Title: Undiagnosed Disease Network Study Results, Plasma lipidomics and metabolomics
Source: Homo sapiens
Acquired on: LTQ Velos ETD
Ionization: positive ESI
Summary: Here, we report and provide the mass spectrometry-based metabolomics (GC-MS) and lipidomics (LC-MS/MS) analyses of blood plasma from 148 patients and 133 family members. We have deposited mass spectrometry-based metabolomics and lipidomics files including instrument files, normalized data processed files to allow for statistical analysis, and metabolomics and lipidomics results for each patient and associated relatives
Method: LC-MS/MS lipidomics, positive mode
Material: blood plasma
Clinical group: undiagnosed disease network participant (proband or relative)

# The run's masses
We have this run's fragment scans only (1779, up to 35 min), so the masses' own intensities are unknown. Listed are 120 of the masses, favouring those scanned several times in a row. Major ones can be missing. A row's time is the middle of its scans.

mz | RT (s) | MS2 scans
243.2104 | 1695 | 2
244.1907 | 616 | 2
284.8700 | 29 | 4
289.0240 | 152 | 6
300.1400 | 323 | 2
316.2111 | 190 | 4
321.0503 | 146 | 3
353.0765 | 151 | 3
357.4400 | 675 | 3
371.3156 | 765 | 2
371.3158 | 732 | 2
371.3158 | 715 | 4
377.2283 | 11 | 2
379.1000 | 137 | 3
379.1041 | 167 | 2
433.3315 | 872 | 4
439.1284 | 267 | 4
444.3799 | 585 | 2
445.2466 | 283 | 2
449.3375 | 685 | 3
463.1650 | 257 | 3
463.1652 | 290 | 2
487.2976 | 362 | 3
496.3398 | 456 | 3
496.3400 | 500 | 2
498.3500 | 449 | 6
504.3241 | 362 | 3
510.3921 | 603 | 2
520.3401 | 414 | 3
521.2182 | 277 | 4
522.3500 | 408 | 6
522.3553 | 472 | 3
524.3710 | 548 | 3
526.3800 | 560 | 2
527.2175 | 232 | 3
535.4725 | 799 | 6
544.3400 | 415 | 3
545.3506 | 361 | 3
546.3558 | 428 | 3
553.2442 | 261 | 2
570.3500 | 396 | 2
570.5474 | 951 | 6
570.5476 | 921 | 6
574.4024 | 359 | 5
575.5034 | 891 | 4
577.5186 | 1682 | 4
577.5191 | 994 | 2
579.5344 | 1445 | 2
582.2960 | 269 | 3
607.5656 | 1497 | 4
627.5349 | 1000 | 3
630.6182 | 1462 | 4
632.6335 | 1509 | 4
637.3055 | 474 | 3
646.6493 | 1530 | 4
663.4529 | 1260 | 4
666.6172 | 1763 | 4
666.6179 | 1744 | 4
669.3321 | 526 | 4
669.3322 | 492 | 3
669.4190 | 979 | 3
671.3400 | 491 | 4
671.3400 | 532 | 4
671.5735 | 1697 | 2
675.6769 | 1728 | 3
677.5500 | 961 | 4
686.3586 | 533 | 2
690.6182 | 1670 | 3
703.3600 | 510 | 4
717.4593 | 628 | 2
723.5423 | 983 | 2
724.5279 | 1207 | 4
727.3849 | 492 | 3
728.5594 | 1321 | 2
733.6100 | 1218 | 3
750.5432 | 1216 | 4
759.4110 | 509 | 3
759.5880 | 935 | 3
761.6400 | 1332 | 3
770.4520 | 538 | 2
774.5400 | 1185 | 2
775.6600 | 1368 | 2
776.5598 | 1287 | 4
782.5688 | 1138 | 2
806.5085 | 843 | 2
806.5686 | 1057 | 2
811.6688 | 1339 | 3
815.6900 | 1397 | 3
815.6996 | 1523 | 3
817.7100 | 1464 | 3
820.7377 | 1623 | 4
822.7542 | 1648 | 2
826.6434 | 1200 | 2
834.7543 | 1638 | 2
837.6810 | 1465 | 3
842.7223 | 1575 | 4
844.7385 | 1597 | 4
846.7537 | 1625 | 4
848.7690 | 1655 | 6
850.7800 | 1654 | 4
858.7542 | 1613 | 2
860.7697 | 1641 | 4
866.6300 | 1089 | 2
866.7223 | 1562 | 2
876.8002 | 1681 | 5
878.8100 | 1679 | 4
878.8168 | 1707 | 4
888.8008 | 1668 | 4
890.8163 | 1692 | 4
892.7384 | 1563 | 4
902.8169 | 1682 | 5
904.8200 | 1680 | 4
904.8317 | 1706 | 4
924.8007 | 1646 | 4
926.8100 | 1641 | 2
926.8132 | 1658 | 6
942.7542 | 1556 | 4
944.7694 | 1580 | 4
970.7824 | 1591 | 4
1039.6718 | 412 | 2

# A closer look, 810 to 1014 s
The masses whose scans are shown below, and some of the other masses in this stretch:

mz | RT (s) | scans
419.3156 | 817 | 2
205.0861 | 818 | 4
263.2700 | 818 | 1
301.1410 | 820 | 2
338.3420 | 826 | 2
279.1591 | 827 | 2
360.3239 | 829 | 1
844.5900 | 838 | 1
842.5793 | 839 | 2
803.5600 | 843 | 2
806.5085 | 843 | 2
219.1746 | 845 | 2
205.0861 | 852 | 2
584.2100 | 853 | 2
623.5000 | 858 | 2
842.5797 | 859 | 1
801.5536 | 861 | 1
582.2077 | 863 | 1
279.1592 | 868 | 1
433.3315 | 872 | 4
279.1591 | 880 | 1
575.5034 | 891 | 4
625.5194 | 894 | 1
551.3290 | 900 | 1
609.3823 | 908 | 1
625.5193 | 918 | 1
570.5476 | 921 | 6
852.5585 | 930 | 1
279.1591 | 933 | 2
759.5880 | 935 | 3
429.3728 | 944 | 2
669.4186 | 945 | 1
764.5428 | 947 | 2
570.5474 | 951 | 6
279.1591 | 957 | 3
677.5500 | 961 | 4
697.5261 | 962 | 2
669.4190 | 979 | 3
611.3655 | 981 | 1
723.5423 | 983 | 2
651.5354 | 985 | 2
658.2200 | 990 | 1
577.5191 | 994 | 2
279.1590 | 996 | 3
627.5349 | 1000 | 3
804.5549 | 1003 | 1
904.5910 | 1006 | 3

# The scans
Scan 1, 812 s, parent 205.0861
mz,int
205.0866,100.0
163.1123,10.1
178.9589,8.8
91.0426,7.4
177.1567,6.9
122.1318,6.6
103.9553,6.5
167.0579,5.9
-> Ion formula probably C12H13O3+. This scan alone may not settle the call.

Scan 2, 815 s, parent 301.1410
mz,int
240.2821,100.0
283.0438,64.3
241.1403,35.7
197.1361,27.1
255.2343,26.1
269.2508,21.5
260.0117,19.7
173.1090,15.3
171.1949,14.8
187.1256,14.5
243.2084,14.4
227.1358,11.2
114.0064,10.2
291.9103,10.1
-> Ion formula probably C16H22NaO4+. Much of the strong signal is not assigned to this ion.

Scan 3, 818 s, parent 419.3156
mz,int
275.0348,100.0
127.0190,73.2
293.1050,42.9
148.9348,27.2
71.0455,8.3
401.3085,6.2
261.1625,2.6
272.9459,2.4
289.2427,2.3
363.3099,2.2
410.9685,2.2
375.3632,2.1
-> Ion formula C26H43O4+; adduct and structure open. This scan alone may not settle the call. Much of the strong signal is not assigned to this ion.

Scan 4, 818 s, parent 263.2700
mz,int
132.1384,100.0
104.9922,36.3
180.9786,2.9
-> Ion formula probably C14H35N2O2+. This scan alone may not settle the call.

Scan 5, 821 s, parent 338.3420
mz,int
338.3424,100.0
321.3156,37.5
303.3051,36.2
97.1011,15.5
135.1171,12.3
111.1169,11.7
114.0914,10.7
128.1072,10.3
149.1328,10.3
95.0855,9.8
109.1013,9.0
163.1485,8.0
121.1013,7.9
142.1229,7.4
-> Assigned product ions: 321.3156 C22H41O+, 303.3051 C22H39+, 97.1011 C7H13+. C22H43NO, seen as [M+H]+: FA 22:1 amide.

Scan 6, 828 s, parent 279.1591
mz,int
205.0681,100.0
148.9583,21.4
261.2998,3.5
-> Ion formula probably C16H23O4+. Much of the strong signal is not assigned to this ion.

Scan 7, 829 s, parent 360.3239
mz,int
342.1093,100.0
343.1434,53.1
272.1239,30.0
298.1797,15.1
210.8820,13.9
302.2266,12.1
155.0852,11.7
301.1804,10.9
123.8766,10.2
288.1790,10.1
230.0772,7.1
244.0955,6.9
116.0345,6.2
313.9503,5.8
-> Comes out with scan 5, and the two masses fit one molecule, C22H43NO, as [M+H]+ there and [M+Na]+ here. So this ion is probably C22H43NNaO+.

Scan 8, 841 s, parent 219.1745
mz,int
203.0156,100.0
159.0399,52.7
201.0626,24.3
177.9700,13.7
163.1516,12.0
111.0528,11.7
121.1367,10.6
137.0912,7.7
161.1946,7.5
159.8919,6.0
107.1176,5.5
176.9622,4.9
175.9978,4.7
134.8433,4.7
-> Ion formula probably C15H23O+. This scan alone may not settle the call. Much of the strong signal is not assigned to this ion.

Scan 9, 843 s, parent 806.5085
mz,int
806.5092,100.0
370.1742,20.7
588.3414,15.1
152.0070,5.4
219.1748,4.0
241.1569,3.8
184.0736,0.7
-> Fragment formulas: 370.1742 C18H25N3NaO4+, 219.1748 C15H23O+, 152.0070 C3H3N3NaO3+. [M+Na]+ of C48H69N3O6; a weak lead is CC(C)Cc1cc(Cn2c(=O)n(Cc3cc(CC(C)C)c(O)c(C(C)(C)C)c3)c(=O)n(Cc3cc(CC(C)C)c(O)c(C(C)(C)C)c3)c2=O)cc(C(C)(C)C)c1O or something close to it.

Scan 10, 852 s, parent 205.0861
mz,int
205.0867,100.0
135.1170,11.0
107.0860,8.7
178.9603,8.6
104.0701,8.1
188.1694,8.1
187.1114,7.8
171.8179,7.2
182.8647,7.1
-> Ion formula C12H13O3+; adduct and structure open. This scan alone may not settle the call.

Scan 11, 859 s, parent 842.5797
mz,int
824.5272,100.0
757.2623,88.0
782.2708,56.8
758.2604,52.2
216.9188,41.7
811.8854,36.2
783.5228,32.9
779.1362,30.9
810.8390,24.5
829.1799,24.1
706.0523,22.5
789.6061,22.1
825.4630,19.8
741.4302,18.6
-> Ion formula probably C50H76N5O6+. Another ion of the same compound would help confirm this. Much of the strong signal is not assigned to this ion.

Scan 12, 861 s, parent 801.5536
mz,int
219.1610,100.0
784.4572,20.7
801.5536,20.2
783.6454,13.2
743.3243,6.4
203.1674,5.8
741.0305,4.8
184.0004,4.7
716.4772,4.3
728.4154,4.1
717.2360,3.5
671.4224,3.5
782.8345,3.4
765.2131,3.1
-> [M+NH4]+ of C48H69N3O6; a weak lead is Irganox 3114, CC(C)(C)c1cc(Cn2c(=O)n(Cc3cc(C(C)(C)C)c(O)c(C(C)(C)C)c3)c(=O)n(Cc3cc(C(C)(C)C)c(O)c(C(C)(C)C)c3)c2=O)cc(C(C)(C)C)c1O or something close to it. This scan alone may not settle the call.
Ranked candidates for C48H69N3O6 [M+NH4]+: Irganox 3114, CC(C)(C)c1cc(Cn2c(=O)n(Cc3cc(C(C)(C)C)c(O)c(C(C)(C)C)c3)c(=O)n(Cc3cc(C(C)(C)C)c(O)c(C(C)(C)C)c3)c2=O)cc(C(C)(C)C)c1O, p=31%; not listed, p=69%

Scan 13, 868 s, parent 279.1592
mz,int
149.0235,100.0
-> C16H23O4+; most likely C16H22O4 as [M+H]+. No structure assigned.
Ranked candidates for C16H22O4 [M+H]+: Diisobutyl phthalate, CC(C)COC(=O)c1ccccc1C(=O)OCC(C)C, p=29%; Dibutyl phthalate, CCCCOC(=O)c1ccccc1C(=O)OCCCC, p=7%; Octyl hydrogen phthalate, CCCCCCCCOC(=O)c1ccccc1C(=O)O, p=6%; not listed, p=58%

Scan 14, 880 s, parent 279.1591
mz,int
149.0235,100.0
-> C16H23O4+; most likely C16H22O4 as [M+H]+. No structure assigned.
Ranked candidates for C16H22O4 [M+H]+: Dibutyl phthalate, CCCCOC(=O)c1ccccc1C(=O)OCCCC, p=46%; Octyl hydrogen phthalate, CCCCCCCCOC(=O)c1ccccc1C(=O)O, p=6%; Diisobutyl phthalate, CC(C)COC(=O)c1ccccc1C(=O)OCC(C)C, p=6%; not listed, p=42%

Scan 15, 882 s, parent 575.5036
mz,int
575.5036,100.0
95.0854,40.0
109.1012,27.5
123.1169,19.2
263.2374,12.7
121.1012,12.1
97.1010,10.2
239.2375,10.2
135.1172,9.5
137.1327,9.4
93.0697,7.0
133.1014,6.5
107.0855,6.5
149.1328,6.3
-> Ion formula C37H67O4+; adduct and structure open.

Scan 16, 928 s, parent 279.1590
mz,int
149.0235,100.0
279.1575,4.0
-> C16H23O4+; most likely C16H22O4 as [M+H]+. No structure assigned.
Ranked candidates for C16H22O4 [M+H]+: Dibutyl phthalate, CCCCOC(=O)c1ccccc1C(=O)OCCCC, p=29%; Diisobutyl phthalate, CC(C)COC(=O)c1ccccc1C(=O)OCC(C)C, p=8%; Octyl hydrogen phthalate, CCCCCCCCOC(=O)c1ccccc1C(=O)O, p=7%; not listed, p=56%

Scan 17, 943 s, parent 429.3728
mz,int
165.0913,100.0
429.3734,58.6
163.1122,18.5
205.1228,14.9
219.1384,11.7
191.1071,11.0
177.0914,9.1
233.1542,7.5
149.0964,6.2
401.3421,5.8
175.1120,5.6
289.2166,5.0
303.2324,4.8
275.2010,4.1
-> Ion formula C29H49O2+; adduct and structure open. Class: Prenol lipids.

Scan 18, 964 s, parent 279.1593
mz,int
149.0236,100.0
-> C16H23O4+; most likely C16H22O4 as [M+H]+. No structure assigned.

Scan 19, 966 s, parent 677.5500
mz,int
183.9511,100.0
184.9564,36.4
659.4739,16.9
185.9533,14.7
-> Likely inorganic or metal-containing ion. This scan alone may not settle the call.

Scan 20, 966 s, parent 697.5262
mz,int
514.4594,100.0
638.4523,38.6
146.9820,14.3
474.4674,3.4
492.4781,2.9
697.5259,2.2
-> [M+Na]+ of SM 32:1;O2, C37H75N2O6P.

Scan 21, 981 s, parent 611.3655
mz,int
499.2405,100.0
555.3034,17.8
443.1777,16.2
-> Precursor loses C4H8 to 555.3034. Peaks explained: 555.3034 C36H44O3P+, 499.2405 C32H36O3P+, 443.1777 C28H28O3P+. Ion formula probably C40H52O3P+. Class: Benzene and substituted derivatives.
Ranked candidates for C40H51O3P [M+H]+: CC(C)(C)c1ccc(OP(Oc2ccc(-c3ccccc3)cc2)Oc2ccc(C(C)(C)C)cc2C(C)(C)C)c(C(C)(C)C)c1 (in silico), p=10%; not listed, p=90%

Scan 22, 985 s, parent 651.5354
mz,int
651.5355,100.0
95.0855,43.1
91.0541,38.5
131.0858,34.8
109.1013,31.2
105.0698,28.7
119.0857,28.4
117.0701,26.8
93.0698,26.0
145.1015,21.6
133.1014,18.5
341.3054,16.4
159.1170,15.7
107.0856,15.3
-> C43H71O4+; most likely C43H72O5 as [M+H-H2O]+. No structure assigned.

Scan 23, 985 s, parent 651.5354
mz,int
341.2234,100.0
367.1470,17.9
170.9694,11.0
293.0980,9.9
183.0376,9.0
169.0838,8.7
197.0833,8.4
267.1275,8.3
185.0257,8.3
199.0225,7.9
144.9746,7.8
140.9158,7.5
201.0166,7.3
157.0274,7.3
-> Ion formula C43H71O4+; adduct and structure open. This scan alone may not settle the call.

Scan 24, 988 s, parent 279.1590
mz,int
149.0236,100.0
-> C16H23O4+; most likely C16H22O4 as [M+H]+. No structure assigned.
Ranked candidates for C16H22O4 [M+H]+: Dibutyl phthalate, CCCCOC(=O)c1ccccc1C(=O)OCCCC, p=29%; Diisobutyl phthalate, CC(C)COC(=O)c1ccccc1C(=O)OCC(C)C, p=7%; Octyl hydrogen phthalate, CCCCCCCCOC(=O)c1ccccc1C(=O)O, p=7%; not listed, p=57%

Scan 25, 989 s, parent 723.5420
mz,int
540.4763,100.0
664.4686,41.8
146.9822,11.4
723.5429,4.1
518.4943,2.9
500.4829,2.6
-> Precursor loses C3H9N to 664.4686. Tentatively the lipid SM 34:2;O2 (C39H77N2O6P, [M+Na]+).

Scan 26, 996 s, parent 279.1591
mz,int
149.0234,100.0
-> C16H23O4+; most likely C16H22O4 as [M+H]+. No structure assigned.
Ranked candidates for C16H22O4 [M+H]+: Dibutyl phthalate, CCCCOC(=O)c1ccccc1C(=O)OCCCC, p=27%; Diisobutyl phthalate, CC(C)COC(=O)c1ccccc1C(=O)OCC(C)C, p=7%; Octyl hydrogen phthalate, CCCCCCCCOC(=O)c1ccccc1C(=O)O, p=6%; MEHP, CCCCC(CC)COC(=O)c1ccccc1C(=O)O, p=5%; not listed, p=55%

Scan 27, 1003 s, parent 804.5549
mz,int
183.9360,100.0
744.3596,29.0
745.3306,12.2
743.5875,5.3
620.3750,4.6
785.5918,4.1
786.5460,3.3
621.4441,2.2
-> Ion formula probably C46H79NO8P+. This scan alone may not settle the call. Much of the strong signal is not assigned to this ion.

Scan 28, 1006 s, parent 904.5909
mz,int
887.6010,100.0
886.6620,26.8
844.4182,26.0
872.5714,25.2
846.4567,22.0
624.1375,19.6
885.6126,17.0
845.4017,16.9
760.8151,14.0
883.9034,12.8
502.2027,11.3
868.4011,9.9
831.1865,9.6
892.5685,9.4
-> Ion formula probably C47H87NO13P+. Much of the strong signal is not assigned to this ion.

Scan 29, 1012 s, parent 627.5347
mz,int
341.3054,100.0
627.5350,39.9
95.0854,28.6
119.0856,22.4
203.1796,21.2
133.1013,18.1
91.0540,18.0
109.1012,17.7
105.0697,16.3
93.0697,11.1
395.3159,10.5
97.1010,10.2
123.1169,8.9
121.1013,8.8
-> Ion formula probably C41H71O4+.

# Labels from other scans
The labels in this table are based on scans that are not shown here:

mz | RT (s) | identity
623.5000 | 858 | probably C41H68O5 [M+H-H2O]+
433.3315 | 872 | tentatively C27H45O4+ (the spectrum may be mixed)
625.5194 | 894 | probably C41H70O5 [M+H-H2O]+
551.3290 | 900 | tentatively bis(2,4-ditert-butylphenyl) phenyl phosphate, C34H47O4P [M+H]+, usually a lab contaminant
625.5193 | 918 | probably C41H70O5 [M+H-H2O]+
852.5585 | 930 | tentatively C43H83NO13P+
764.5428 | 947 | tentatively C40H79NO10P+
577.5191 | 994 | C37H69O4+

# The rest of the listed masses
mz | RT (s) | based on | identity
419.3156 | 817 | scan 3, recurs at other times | probably C26H43O4+ (the spectrum may be mixed) (perhaps background, or a peak's tail)
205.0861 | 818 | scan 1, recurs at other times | tentatively C12H13O3+ (perhaps background, or a peak's tail)
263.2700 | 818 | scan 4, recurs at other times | tentatively C14H35N2O2+ (perhaps background, or a peak's tail)
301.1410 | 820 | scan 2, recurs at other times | tentatively C16H22NaO4+ (the spectrum may be mixed) (perhaps background, or a peak's tail)
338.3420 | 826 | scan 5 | putatively FA 22:1 amide, C22H43NO [M+H]+, usually a lab contaminant
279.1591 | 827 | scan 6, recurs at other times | tentatively C16H23O4+ (the spectrum may be mixed) (perhaps background, or a peak's tail)
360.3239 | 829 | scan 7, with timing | probably [M+Na]+ of the molecule that gives 338.3420 (putatively FA 22:1 amide), usually a lab contaminant
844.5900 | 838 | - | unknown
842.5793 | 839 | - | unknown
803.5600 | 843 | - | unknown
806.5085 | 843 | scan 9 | tentatively CC(C)Cc1cc(Cn2c(=O)n(Cc3cc(CC(C)C)c(O)c(C(C)(C)C)c3)c(=O)n(Cc3cc(CC(C)C)c(O)c(C(C)(C)C)c3)c2=O)cc(C(C)(C)C)c1O or an isomer, C48H69N3O6 [M+Na]+, usually a lab contaminant
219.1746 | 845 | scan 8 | tentatively C15H23O+ (the spectrum may be mixed)
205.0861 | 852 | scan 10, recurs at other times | probably C12H13O3+ (perhaps background, or a peak's tail)
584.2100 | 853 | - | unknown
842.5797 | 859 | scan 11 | tentatively C50H76N5O6+ (the spectrum may be mixed)
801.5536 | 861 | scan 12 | tentatively Irganox 3114 or an isomer, C48H69N3O6 [M+NH4]+, usually a lab contaminant
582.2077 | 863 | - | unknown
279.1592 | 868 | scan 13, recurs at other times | probably C16H22O4 [M+H]+ (perhaps background, or a peak's tail)
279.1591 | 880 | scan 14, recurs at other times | probably C16H22O4 [M+H]+ (perhaps background, or a peak's tail)
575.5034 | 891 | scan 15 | C37H67O4+
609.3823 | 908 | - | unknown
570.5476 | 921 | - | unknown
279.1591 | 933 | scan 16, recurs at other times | probably C16H22O4 [M+H]+ (perhaps background, or a peak's tail)
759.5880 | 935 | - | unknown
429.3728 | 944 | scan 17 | C29H49O2+
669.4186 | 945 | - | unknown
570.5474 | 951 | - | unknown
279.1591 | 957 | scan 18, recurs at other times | probably C16H22O4 [M+H]+ (perhaps background, or a peak's tail)
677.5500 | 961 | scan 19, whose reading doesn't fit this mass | unknown
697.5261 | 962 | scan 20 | SM 32:1;O2, C37H75N2O6P [M+Na]+
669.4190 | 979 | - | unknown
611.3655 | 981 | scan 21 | tentatively C40H52O3P+
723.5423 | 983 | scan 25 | tentatively SM 34:2;O2, C39H77N2O6P [M+Na]+
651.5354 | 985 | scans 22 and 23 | probably C43H72O5 [M+H-H2O]+
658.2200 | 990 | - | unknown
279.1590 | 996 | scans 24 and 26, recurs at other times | probably C16H22O4 [M+H]+ (perhaps background, or a peak's tail)
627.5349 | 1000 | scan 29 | tentatively C41H71O4+
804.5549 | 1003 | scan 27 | tentatively C46H79NO8P+ (the spectrum may be mixed)
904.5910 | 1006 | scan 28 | tentatively C47H87NO13P+ (the spectrum may be mixed)

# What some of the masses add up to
- At 826 s, 2 masses probably come from one molecule, putatively FA 22:1 amide (C22H43NO), usually a lab contaminant: 338.3420 [M+H]+ and 360.3239 [M+Na]+.